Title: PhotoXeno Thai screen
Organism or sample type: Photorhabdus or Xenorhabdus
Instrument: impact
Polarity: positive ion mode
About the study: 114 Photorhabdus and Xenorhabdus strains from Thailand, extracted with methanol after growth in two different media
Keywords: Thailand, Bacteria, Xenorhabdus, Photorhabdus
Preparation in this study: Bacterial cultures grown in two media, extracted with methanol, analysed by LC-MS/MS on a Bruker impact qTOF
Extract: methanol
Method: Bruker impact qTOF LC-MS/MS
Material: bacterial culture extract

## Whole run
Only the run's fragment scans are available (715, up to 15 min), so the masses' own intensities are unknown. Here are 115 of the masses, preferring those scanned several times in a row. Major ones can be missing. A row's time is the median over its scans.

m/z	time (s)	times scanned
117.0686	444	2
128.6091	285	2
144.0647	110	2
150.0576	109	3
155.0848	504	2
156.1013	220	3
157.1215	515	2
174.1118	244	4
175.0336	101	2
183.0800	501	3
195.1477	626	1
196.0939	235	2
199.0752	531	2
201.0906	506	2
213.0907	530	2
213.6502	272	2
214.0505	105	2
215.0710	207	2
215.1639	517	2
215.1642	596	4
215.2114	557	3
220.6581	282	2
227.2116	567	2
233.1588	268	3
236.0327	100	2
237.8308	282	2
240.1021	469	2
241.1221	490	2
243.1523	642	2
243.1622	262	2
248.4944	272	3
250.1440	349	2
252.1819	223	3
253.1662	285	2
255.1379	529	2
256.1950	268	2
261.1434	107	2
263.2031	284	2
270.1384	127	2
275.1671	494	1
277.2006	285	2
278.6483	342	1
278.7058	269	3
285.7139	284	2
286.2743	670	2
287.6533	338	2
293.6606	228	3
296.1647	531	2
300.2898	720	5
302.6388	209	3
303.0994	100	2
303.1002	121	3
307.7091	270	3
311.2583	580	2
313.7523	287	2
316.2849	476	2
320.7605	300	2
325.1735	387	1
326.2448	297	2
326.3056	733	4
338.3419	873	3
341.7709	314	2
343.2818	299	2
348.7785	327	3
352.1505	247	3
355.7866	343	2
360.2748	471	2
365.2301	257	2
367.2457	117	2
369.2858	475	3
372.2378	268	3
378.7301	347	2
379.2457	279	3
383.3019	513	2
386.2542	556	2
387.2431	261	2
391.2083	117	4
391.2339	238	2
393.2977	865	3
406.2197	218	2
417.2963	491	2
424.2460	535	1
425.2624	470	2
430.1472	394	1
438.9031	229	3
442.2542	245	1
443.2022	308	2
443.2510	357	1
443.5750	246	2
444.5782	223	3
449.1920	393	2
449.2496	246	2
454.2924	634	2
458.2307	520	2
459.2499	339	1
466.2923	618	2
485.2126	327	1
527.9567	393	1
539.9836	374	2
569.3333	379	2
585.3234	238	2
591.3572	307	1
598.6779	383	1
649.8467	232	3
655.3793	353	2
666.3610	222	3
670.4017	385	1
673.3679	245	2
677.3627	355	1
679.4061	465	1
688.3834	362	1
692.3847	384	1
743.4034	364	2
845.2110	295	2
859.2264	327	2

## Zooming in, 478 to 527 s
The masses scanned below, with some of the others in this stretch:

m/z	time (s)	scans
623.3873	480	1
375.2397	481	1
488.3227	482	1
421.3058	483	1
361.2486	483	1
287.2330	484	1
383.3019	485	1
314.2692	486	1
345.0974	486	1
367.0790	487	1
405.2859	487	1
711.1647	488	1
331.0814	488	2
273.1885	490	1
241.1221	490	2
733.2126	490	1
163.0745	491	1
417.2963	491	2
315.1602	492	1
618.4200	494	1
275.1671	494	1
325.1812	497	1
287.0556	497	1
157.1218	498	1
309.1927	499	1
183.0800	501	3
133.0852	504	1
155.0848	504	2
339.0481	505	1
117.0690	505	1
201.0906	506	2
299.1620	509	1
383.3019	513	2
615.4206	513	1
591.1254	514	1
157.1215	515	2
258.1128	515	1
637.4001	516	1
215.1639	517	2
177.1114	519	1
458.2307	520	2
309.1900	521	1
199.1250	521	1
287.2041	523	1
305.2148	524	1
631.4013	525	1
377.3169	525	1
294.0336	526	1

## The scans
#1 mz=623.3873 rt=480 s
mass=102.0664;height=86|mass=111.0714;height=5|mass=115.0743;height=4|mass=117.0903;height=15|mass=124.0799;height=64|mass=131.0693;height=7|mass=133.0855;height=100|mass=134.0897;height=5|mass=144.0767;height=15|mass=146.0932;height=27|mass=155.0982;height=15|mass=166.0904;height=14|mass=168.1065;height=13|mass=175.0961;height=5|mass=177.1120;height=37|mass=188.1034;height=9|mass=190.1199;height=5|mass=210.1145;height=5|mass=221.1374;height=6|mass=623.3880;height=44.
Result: Best ion formula, uncertain: C34H56KN4O4+. Another ion of the same compound would help confirm this.
Annotated peaks:
- m/z 623.3880 C34H56KN4O4+ precursor
- m/z 144.0767 C5H10N3O2+
- m/z 131.0693 C6H11O3+
- m/z 117.0903 C6H13O2+
- m/z 115.0743 C6H11O2+
- m/z 102.0664 C3H8N3O+

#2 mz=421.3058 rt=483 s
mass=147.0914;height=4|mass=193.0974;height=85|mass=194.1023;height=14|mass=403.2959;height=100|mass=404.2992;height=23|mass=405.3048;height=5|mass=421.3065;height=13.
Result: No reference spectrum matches. Tentative formulas, best first: C24H41N2O4+, score 0.43. Neutral losses: H2O to 403.2959.

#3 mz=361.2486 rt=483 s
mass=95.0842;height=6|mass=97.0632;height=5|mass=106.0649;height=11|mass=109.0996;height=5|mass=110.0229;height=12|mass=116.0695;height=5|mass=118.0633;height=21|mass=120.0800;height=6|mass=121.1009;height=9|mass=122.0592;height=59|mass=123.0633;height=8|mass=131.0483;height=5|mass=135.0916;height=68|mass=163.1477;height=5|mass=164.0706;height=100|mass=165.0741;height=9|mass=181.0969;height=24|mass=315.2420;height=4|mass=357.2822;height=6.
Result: Best ion formula, uncertain: C21H33N2O3+.
Annotated peaks:
- m/z 315.2420 C20H31N2O+ loss of CH2O2
- m/z 181.0969 C9H13N2O2+ loss of C12H20O
- m/z 164.0706 C9H10NO2+ loss of C12H23NO
- m/z 163.1477 C12H19+ loss of C9H14N2O3
- m/z 135.0916 C8H11N2+
- m/z 131.0483 C9H7O+
- m/z 122.0592 C7H8NO+
- m/z 121.1009 C9H13+
- m/z 120.0800 C8H10N+
- m/z 118.0633 C8H8N+
- m/z 116.0695 C5H10NO2+
- m/z 110.0229 C5H4NO2+
- m/z 109.0996 C8H13+
- m/z 106.0649 C7H8N+
- m/z 97.0632 C6H9O+
- m/z 95.0842 C7H11+

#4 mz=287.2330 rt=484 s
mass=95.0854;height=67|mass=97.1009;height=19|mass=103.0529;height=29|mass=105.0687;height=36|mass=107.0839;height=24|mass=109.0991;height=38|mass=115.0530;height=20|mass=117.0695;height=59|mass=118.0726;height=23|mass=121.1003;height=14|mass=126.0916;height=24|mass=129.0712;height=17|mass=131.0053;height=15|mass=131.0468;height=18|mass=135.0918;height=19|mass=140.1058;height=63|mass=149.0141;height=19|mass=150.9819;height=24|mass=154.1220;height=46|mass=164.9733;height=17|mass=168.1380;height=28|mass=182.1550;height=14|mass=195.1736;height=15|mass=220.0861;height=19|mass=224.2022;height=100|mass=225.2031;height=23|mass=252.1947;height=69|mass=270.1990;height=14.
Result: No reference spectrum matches. Tentative formulas, best first: C15H31N2O3+, score 0.20. Neutral losses: H2O + NH3 to 252.1947. By mass alone: 97.1009 C7H13+.

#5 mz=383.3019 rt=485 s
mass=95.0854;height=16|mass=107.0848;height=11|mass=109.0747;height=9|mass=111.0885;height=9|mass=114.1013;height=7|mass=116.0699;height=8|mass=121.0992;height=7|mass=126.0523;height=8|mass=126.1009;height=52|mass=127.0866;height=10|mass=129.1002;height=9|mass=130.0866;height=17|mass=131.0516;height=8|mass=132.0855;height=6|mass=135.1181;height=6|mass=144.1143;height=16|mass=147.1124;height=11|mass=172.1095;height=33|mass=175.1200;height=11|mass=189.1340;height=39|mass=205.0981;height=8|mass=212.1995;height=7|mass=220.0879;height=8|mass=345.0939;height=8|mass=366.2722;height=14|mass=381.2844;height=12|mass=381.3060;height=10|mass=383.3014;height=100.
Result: Best ion formula, uncertain: C20H39N4O3+.
Annotated peaks:
- m/z 383.3014 C20H39N4O3+ precursor
- m/z 366.2722 C20H36N3O3+ loss of NH3
- m/z 212.1995 C13H26NO+ loss of C7H13N3O2
- m/z 189.1340 C7H17N4O2+ loss of C13H22O
- m/z 172.1095 C12H14N+
- m/z 147.1124 C6H15N2O2+
- m/z 130.0866 C6H12NO2+
- m/z 129.1002 C6H13N2O+
- m/z 127.0866 C6H11N2O+
- m/z 126.1009 C6H12N3+
- m/z 121.0992 C9H13+
- m/z 116.0699 C5H10NO2+
- m/z 114.1013 C5H12N3+
- m/z 109.0747 C6H9N2+
- m/z 107.0848 C8H11+
- m/z 95.0854 C7H11+

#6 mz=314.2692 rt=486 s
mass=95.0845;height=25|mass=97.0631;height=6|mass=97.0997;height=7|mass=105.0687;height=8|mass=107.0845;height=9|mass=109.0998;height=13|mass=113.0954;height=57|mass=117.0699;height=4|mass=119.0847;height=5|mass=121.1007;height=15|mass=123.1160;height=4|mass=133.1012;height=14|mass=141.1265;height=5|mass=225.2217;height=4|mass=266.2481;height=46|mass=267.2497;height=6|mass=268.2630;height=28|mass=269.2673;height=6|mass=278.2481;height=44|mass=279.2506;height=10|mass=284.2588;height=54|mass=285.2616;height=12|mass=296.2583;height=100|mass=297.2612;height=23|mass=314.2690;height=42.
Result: Composition C18H36NO3+; not identified further.
Annotated peaks:
- m/z 314.2690 C18H36NO3+ precursor
- m/z 296.2583 C18H34NO2+ loss of H2O
- m/z 284.2588 C17H34NO2+ loss of CH2O
- m/z 278.2481 C18H32NO+ loss of 2 H2O
- m/z 268.2630 C17H34NO+ loss of CH2O2
- m/z 266.2481 C17H32NO+ loss of CH4O2
- m/z 225.2217 C15H29O+ loss of C3H7NO2
- m/z 141.1265 C9H17O+ loss of C9H19NO2
- m/z 133.1012 C10H13+
- m/z 123.1160 C9H15+ loss of C9H21NO3
- m/z 121.1007 C9H13+
- m/z 119.0847 C9H11+
- m/z 117.0699 C9H9+
- m/z 113.0954 C7H13O+
- m/z 109.0998 C8H13+
- m/z 107.0845 C8H11+
- m/z 105.0687 C8H9+
- m/z 97.0997 C7H13+
- m/z 97.0631 C6H9O+
- m/z 95.0845 C7H11+

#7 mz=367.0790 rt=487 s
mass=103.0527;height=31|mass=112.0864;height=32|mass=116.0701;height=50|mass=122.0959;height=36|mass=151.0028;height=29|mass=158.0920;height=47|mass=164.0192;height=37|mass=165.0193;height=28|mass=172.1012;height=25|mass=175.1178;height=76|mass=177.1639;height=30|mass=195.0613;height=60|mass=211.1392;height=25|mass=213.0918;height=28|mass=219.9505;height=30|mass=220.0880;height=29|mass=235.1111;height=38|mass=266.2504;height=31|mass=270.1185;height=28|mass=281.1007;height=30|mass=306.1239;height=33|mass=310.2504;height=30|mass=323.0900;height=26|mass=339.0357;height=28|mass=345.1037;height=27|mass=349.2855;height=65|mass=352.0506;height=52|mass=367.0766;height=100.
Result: Composition C18H16NaO7+; not identified further. Another ion of the same compound would help confirm this. Some main peaks are unassigned, so the spectrum may be mixed.

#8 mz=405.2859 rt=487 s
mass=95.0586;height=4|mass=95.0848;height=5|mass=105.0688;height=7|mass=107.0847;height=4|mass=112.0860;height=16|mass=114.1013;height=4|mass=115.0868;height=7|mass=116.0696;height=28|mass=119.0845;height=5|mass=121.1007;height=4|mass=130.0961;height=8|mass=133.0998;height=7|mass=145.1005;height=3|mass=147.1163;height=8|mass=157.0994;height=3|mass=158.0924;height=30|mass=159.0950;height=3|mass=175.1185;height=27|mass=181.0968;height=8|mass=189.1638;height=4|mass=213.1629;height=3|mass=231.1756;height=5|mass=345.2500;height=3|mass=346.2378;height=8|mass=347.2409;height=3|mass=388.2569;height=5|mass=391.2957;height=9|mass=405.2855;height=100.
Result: C22H37N4O3+; most likely C22H36N4O3 as [M+H]+. No structure assigned. Class: Carboxylic acids and derivatives.
Annotated peaks:
- m/z 405.2855 C22H37N4O3+ precursor
- m/z 388.2569 C22H34N3O3+ loss of NH3
- m/z 346.2378 C21H32NO3+ loss of CH5N3
- m/z 345.2500 C21H33N2O2+ loss of CH4N2O
- m/z 231.1756 C16H23O+ loss of C6H14N4O2
- m/z 213.1629 C16H21+ loss of C6H16N4O3
- m/z 189.1638 C14H21+
- m/z 181.0968 C9H13N2O2+
- m/z 175.1185 C6H15N4O2+
- m/z 158.0924 C6H12N3O2+
- m/z 157.0994 C12H13+
- m/z 147.1163 C11H15+
- m/z 145.1005 C11H13+
- m/z 133.0998 C10H13+
- m/z 130.0961 C5H12N3O+
- m/z 121.1007 C9H13+
- m/z 119.0845 C9H11+
- m/z 116.0696 C5H10NO2+
- m/z 115.0868 C5H11N2O+
- m/z 114.1013 C5H12N3+
- m/z 112.0860 C5H10N3+
- m/z 107.0847 C8H11+
- m/z 105.0688 C8H9+
- m/z 95.0848 C7H11+
- m/z 95.0586 C5H7N2+

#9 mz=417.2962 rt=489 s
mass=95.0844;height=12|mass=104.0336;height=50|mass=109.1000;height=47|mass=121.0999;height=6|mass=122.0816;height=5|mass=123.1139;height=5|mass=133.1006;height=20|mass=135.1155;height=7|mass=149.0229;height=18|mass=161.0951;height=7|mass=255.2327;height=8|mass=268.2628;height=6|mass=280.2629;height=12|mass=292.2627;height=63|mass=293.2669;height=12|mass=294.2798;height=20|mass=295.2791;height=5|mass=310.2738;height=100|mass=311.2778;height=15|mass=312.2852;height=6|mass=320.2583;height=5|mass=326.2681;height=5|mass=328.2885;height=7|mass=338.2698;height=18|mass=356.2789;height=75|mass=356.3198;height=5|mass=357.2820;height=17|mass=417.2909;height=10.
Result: C21H41N2O6+; most likely C21H40N2O6 as [M+H]+. No structure assigned.
Annotated peaks:
- m/z 417.2909 C21H41N2O6+ precursor
- m/z 356.2789 C20H38NO4+ loss of CH3NO2
- m/z 338.2698 C20H36NO3+ loss of CH5NO3
- m/z 326.2681 C19H36NO3+ loss of C2H5NO3
- m/z 320.2583 C20H34NO2+
- m/z 312.2852 C19H38NO2+ loss of C2H3NO4
- m/z 310.2738 C19H36NO2+ loss of C2H5NO4
- m/z 294.2798 C19H36NO+ loss of C2H5NO5
- m/z 292.2627 C19H34NO+ loss of C2H7NO5
- m/z 280.2629 C18H34NO+ loss of C3H7NO5
- m/z 268.2628 C17H34NO+ loss of C4H7NO5
- m/z 255.2327 C16H31O2+ loss of C5H10N2O4
- m/z 161.0951 C11H13O+
- m/z 149.0229 C8H5O3+
- m/z 135.1155 C10H15+
- m/z 133.1006 C10H13+
- m/z 122.0816 C4H12NO3+
- m/z 121.0999 C9H13+
- m/z 109.1000 C8H13+
- m/z 104.0336 C3H6NO3+
- m/z 95.0844 C7H11+

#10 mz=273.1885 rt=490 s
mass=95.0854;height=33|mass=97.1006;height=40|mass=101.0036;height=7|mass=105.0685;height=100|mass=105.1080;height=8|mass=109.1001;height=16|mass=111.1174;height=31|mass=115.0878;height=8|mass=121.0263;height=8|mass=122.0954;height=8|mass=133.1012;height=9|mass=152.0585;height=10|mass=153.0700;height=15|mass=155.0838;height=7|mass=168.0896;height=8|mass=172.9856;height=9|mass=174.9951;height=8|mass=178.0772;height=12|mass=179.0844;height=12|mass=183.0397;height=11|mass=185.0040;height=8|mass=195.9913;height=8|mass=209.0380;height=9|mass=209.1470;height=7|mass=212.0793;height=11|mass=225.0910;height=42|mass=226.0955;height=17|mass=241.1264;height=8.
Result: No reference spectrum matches. No confident formula. By mass alone: 111.1174 C8H15+, 97.1006 C7H13+.

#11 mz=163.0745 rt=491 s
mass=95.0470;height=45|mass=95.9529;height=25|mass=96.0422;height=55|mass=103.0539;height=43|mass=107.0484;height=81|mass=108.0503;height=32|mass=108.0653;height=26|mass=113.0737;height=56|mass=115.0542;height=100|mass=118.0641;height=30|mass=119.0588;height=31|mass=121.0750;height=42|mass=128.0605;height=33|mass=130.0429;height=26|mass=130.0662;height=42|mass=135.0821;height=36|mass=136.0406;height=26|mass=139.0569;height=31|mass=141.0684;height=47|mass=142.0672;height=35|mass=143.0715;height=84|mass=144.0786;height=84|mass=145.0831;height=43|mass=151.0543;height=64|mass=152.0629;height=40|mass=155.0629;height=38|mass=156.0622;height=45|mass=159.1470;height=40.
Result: Best ion formula, uncertain: C10H11O2+. Some main peaks are unassigned, so the spectrum may be mixed.

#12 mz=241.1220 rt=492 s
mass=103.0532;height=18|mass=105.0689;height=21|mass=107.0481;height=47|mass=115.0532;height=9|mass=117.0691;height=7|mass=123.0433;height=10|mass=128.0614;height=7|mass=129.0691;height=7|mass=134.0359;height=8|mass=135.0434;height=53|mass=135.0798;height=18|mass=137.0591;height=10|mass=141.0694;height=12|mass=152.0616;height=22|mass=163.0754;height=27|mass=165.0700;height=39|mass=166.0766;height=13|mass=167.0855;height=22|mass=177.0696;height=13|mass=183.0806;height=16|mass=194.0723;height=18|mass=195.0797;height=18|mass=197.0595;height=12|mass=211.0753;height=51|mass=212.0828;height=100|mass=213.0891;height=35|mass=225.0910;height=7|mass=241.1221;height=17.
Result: Best ion formula, uncertain: C16H17O2+. Possibly formed in the source.
Annotated peaks:
- m/z 241.1221 C16H17O2+ precursor
- m/z 225.0910 C15H13O2+ loss of CH4
- m/z 211.0753 C14H11O2+ loss of C2H6
- m/z 197.0595 C13H9O2+ loss of C3H8
- m/z 195.0797 C14H11O+ loss of C2H6O
- m/z 183.0806 C13H11O+ loss of C3H6O
- m/z 177.0696 C14H9+
- m/z 167.0855 C13H11+ loss of C3H6O2
- m/z 165.0700 C13H9+ loss of C3H8O2
- m/z 163.0754 C10H11O2+ loss of C6H6
- m/z 141.0694 C11H9+ loss of C5H8O2
- m/z 137.0591 C8H9O2+ loss of C8H8
- m/z 135.0798 C9H11O+ loss of C7H6O
- m/z 135.0434 C8H7O2+ loss of C8H10
- m/z 129.0691 C10H9+ loss of C6H8O2
- m/z 123.0433 C7H7O2+ loss of C9H10
- m/z 117.0691 C9H9+ loss of C7H8O2
- m/z 115.0532 C9H7+ loss of C7H10O2
- m/z 107.0481 C7H7O+ loss of C9H10O
- m/z 105.0689 C8H9+ loss of C8H8O2
- m/z 103.0532 C8H7+ loss of C8H10O2

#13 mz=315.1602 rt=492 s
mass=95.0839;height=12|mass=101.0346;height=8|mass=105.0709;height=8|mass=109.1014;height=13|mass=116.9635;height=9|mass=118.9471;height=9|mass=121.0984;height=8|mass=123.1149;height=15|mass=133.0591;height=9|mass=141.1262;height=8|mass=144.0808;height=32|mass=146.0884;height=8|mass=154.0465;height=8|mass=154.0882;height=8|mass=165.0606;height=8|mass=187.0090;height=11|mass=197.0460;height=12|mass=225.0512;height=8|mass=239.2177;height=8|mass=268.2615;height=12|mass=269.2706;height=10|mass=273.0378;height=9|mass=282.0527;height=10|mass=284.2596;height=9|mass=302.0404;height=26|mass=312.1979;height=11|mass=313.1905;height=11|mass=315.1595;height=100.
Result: Best ion formula, uncertain: C19H23O4+. A better scan would help confirm this.

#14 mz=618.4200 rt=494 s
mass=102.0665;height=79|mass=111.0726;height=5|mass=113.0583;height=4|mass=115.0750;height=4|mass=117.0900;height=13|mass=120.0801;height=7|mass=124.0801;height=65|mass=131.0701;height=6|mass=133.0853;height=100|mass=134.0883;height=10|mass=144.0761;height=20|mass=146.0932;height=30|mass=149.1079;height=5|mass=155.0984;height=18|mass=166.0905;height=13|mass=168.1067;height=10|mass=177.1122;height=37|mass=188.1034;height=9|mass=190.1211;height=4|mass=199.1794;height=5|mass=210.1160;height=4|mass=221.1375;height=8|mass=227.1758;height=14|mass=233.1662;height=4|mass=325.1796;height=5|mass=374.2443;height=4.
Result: C33H56N5O6+; most likely C33H55N5O6 as [M+H]+. No structure assigned. A better scan would help confirm this.
Annotated peaks:
- m/z 374.2443 C21H32N3O3+
- m/z 325.1796 C21H25O3+
- m/z 233.1662 C14H21N2O+
- m/z 210.1160 C5H16N5O4+
- m/z 199.1794 C11H23N2O+
- m/z 190.1211 C12H16NO+
- m/z 149.1079 C9H13N2+
- m/z 144.0761 C5H10N3O2+
- m/z 131.0701 C6H11O3+
- m/z 120.0801 C8H10N+
- m/z 117.0900 C6H13O2+
- m/z 115.0750 C6H11O2+
- m/z 113.0583 C6H9O2+
- m/z 102.0665 C3H8N3O+

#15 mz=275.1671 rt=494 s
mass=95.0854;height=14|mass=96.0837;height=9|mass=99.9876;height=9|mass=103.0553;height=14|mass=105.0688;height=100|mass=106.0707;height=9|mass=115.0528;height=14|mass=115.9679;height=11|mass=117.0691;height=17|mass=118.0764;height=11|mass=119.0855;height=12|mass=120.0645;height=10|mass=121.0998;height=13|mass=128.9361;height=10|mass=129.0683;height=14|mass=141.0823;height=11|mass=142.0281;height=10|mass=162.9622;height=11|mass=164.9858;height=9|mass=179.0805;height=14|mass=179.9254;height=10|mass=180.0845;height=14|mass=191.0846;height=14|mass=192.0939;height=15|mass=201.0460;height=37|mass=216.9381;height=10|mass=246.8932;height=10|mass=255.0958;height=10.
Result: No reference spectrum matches. No confident formula. By mass alone: 120.0645 C4H10NO3+.

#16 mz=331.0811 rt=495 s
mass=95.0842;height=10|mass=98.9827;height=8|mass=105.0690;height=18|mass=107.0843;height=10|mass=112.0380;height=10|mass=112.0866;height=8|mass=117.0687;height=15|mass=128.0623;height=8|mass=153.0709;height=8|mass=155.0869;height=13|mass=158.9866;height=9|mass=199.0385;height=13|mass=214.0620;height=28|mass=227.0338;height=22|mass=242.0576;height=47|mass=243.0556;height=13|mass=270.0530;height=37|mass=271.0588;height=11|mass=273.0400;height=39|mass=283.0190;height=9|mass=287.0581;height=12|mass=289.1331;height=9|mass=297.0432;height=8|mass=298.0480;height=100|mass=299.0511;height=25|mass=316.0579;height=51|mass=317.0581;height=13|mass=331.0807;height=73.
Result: Best ion formula, uncertain: C17H15O7+.
Annotated peaks:
- m/z 331.0807 C17H15O7+ precursor
- m/z 273.0400 C14H9O6+ loss of C3H6O
- m/z 227.0338 C13H7O4+ loss of C4H8O3
- m/z 199.0385 C12H7O3+ loss of C5H8O4
- m/z 153.0709 C12H9+ loss of C5H6O7
- m/z 117.0687 C9H9+
- m/z 105.0690 C8H9+

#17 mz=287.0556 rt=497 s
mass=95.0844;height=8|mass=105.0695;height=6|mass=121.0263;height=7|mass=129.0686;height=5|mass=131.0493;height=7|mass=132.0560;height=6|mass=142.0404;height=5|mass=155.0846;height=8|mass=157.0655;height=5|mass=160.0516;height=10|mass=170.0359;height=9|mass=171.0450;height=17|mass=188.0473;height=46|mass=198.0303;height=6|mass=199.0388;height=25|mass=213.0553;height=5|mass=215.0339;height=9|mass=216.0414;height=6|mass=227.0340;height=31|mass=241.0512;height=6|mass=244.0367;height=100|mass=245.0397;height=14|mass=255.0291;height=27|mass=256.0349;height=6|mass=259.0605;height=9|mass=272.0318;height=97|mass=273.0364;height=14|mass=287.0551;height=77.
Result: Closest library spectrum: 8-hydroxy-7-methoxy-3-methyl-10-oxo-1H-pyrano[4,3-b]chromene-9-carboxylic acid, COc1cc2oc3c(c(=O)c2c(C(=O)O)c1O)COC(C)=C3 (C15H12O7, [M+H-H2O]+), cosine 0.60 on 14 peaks; too weak to name it. Tentative formulas, best first: C15H11O6+, score 0.73. Top candidate: [M+H]+ of C15H10O6. If C15H11O6+: peaks explained: 259.0605 C14H11O5+, 227.0340 C13H7O4+, 215.0339 C12H7O4+, 213.0553 C13H9O3+, 199.0388 C12H7O3+, 171.0450 C11H7O2+, 157.0655 C11H9O+, 155.0846 C12H11+, 131.0493 C9H7O+, 121.0263 C7H5O2+. Neutral losses: CH4O to 255.0291, C2H4O2 to 227.0340.

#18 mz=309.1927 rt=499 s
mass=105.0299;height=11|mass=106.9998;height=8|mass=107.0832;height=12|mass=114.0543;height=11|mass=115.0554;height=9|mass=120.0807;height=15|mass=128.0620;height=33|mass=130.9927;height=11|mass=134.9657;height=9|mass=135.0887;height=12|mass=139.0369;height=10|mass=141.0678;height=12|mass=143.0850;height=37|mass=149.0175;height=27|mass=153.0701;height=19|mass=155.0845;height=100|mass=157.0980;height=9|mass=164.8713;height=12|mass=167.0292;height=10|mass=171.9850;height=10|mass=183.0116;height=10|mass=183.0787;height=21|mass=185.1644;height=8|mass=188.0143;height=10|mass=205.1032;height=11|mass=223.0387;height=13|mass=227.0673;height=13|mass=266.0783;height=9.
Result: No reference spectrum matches. No confident formula.

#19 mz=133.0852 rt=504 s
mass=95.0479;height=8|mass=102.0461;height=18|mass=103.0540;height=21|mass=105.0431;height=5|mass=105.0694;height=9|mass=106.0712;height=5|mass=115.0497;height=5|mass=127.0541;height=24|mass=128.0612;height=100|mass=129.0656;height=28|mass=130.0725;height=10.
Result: Best ion formula, uncertain: C6H13O3+. Possibly formed in the source. Some main peaks are unassigned, so the spectrum may be mixed.

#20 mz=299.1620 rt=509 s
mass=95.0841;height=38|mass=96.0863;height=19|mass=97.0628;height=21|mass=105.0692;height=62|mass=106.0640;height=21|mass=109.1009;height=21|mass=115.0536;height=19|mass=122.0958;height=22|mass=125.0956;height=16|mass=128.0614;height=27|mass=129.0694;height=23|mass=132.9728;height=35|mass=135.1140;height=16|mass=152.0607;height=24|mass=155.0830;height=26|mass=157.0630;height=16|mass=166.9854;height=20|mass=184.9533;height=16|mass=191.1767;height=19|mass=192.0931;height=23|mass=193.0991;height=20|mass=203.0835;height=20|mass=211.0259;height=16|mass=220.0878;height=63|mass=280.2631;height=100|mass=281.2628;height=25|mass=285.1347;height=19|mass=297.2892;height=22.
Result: Best ion formula, uncertain: C19H23O3+. Some main peaks are unassigned, so the spectrum may be mixed.

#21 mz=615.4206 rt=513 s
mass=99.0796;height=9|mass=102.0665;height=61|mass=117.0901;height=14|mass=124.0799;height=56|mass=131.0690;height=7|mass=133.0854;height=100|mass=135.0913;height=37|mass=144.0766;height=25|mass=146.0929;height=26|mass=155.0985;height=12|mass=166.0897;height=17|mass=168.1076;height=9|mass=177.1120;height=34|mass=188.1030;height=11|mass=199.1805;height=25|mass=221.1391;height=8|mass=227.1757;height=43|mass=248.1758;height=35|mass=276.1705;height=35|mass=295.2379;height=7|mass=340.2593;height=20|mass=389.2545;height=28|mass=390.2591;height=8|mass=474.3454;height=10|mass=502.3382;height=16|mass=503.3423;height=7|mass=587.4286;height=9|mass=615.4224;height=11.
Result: Tentatively GameXPeptide F, CC(C)CC1NC(=O)C(Cc2ccc(N)cc2)NC(=O)C(CC(C)C)NC(=O)C(CC(C)C)NC(=O)C(CC(C)C)NC1=O or a related isomer (C33H54N6O5, [M+H]+). Class: Carboxylic acids and derivatives. A better scan would help confirm this.
Annotated peaks:
- m/z 615.4224 C33H55N6O5+ precursor
- m/z 587.4286 C32H55N6O4+ loss of CO
- m/z 389.2545 C21H33N4O3+
- m/z 248.1758 C14H22N3O+
- m/z 199.1805 C11H23N2O+
- m/z 188.1030 C7H14N3O3+
- m/z 144.0766 C5H10N3O2+
- m/z 135.0913 C8H11N2+
- m/z 131.0690 C6H11O3+
- m/z 117.0901 C6H13O2+
- m/z 102.0665 C3H8N3O+
- m/z 99.0796 C6H11O+

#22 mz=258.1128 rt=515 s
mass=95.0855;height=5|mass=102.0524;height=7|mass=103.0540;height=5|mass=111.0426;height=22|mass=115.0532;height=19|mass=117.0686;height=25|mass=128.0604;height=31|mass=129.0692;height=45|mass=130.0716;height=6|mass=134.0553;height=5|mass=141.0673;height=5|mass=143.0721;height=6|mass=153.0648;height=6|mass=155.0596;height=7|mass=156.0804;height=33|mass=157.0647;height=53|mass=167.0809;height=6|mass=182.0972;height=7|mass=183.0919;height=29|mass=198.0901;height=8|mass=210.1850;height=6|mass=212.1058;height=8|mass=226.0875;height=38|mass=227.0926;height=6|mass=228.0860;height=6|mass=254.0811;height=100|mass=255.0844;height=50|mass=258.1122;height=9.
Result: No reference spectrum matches. No confident formula. Neutral losses: CH4O to 226.0875, C5H7NO3 to 129.0692. By mass alone: 95.0855 C7H11+.

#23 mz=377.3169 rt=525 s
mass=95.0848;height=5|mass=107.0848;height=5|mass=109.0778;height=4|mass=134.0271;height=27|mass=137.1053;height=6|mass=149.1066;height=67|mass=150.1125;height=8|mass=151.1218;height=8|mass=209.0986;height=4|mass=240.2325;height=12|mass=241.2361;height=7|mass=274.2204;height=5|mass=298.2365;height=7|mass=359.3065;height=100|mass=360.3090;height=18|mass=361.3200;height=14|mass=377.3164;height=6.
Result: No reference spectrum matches. Tentative formulas, best first: C23H41N2O2+, score 0.27. Neutral losses: H2O to 359.3065.

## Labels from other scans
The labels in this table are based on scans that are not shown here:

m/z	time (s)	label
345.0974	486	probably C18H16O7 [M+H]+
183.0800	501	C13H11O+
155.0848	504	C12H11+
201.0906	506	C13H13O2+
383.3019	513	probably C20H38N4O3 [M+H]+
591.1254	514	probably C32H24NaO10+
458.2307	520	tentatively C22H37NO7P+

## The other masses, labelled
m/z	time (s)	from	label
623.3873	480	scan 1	tentatively C34H56KN4O4+
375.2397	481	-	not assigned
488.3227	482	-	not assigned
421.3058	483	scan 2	not assigned
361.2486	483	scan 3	tentatively C21H33N2O3+
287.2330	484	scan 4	not assigned
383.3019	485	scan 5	tentatively C20H39N4O3+
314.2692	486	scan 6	C18H36NO3+
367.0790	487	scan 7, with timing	probably [M+Na]+ of the molecule that gives 345.0974 (C18H16O7)
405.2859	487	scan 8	probably C22H36N4O3 [M+H]+
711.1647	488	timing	probably [2M+Na]+ of the molecule that gives 345.0974 (C18H16O7)
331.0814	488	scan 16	tentatively C17H15O7+
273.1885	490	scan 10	not assigned
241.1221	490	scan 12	tentatively C16H17O2+
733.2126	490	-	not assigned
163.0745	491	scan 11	tentatively C10H11O2+ (the spectrum may be mixed)
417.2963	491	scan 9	probably C21H40N2O6 [M+H]+
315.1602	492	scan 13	tentatively C19H23O4+
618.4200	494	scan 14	probably C33H55N5O6 [M+H]+
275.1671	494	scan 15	not assigned
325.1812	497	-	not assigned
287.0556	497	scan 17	not assigned
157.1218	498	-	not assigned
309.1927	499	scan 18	not assigned
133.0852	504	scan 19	tentatively C6H13O3+ (the spectrum may be mixed)
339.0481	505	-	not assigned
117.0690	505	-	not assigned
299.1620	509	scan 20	tentatively C19H23O3+ (the spectrum may be mixed)
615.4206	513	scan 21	tentatively GameXPeptide F or an isomer, C33H54N6O5 [M+H]+
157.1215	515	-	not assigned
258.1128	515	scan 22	not assigned
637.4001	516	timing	probably [M+Na]+ of the molecule that gives 615.4206 (tentatively GameXPeptide F or an isomer)
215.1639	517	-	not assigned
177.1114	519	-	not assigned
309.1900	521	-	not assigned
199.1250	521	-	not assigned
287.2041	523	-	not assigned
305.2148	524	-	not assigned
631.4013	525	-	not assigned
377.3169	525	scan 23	not assigned
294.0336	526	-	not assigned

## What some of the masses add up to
- At 486 s, 3 masses probably come from one molecule, C18H16O7: 345.0974 [M+H]+, 367.0790 [M+Na]+ and 711.1647 [2M+Na]+.
- At 513 s, 2 masses probably come from one molecule, tentatively GameXPeptide F or an isomer (C33H54N6O5): 615.4206 [M+H]+ and 637.4001 [M+Na]+.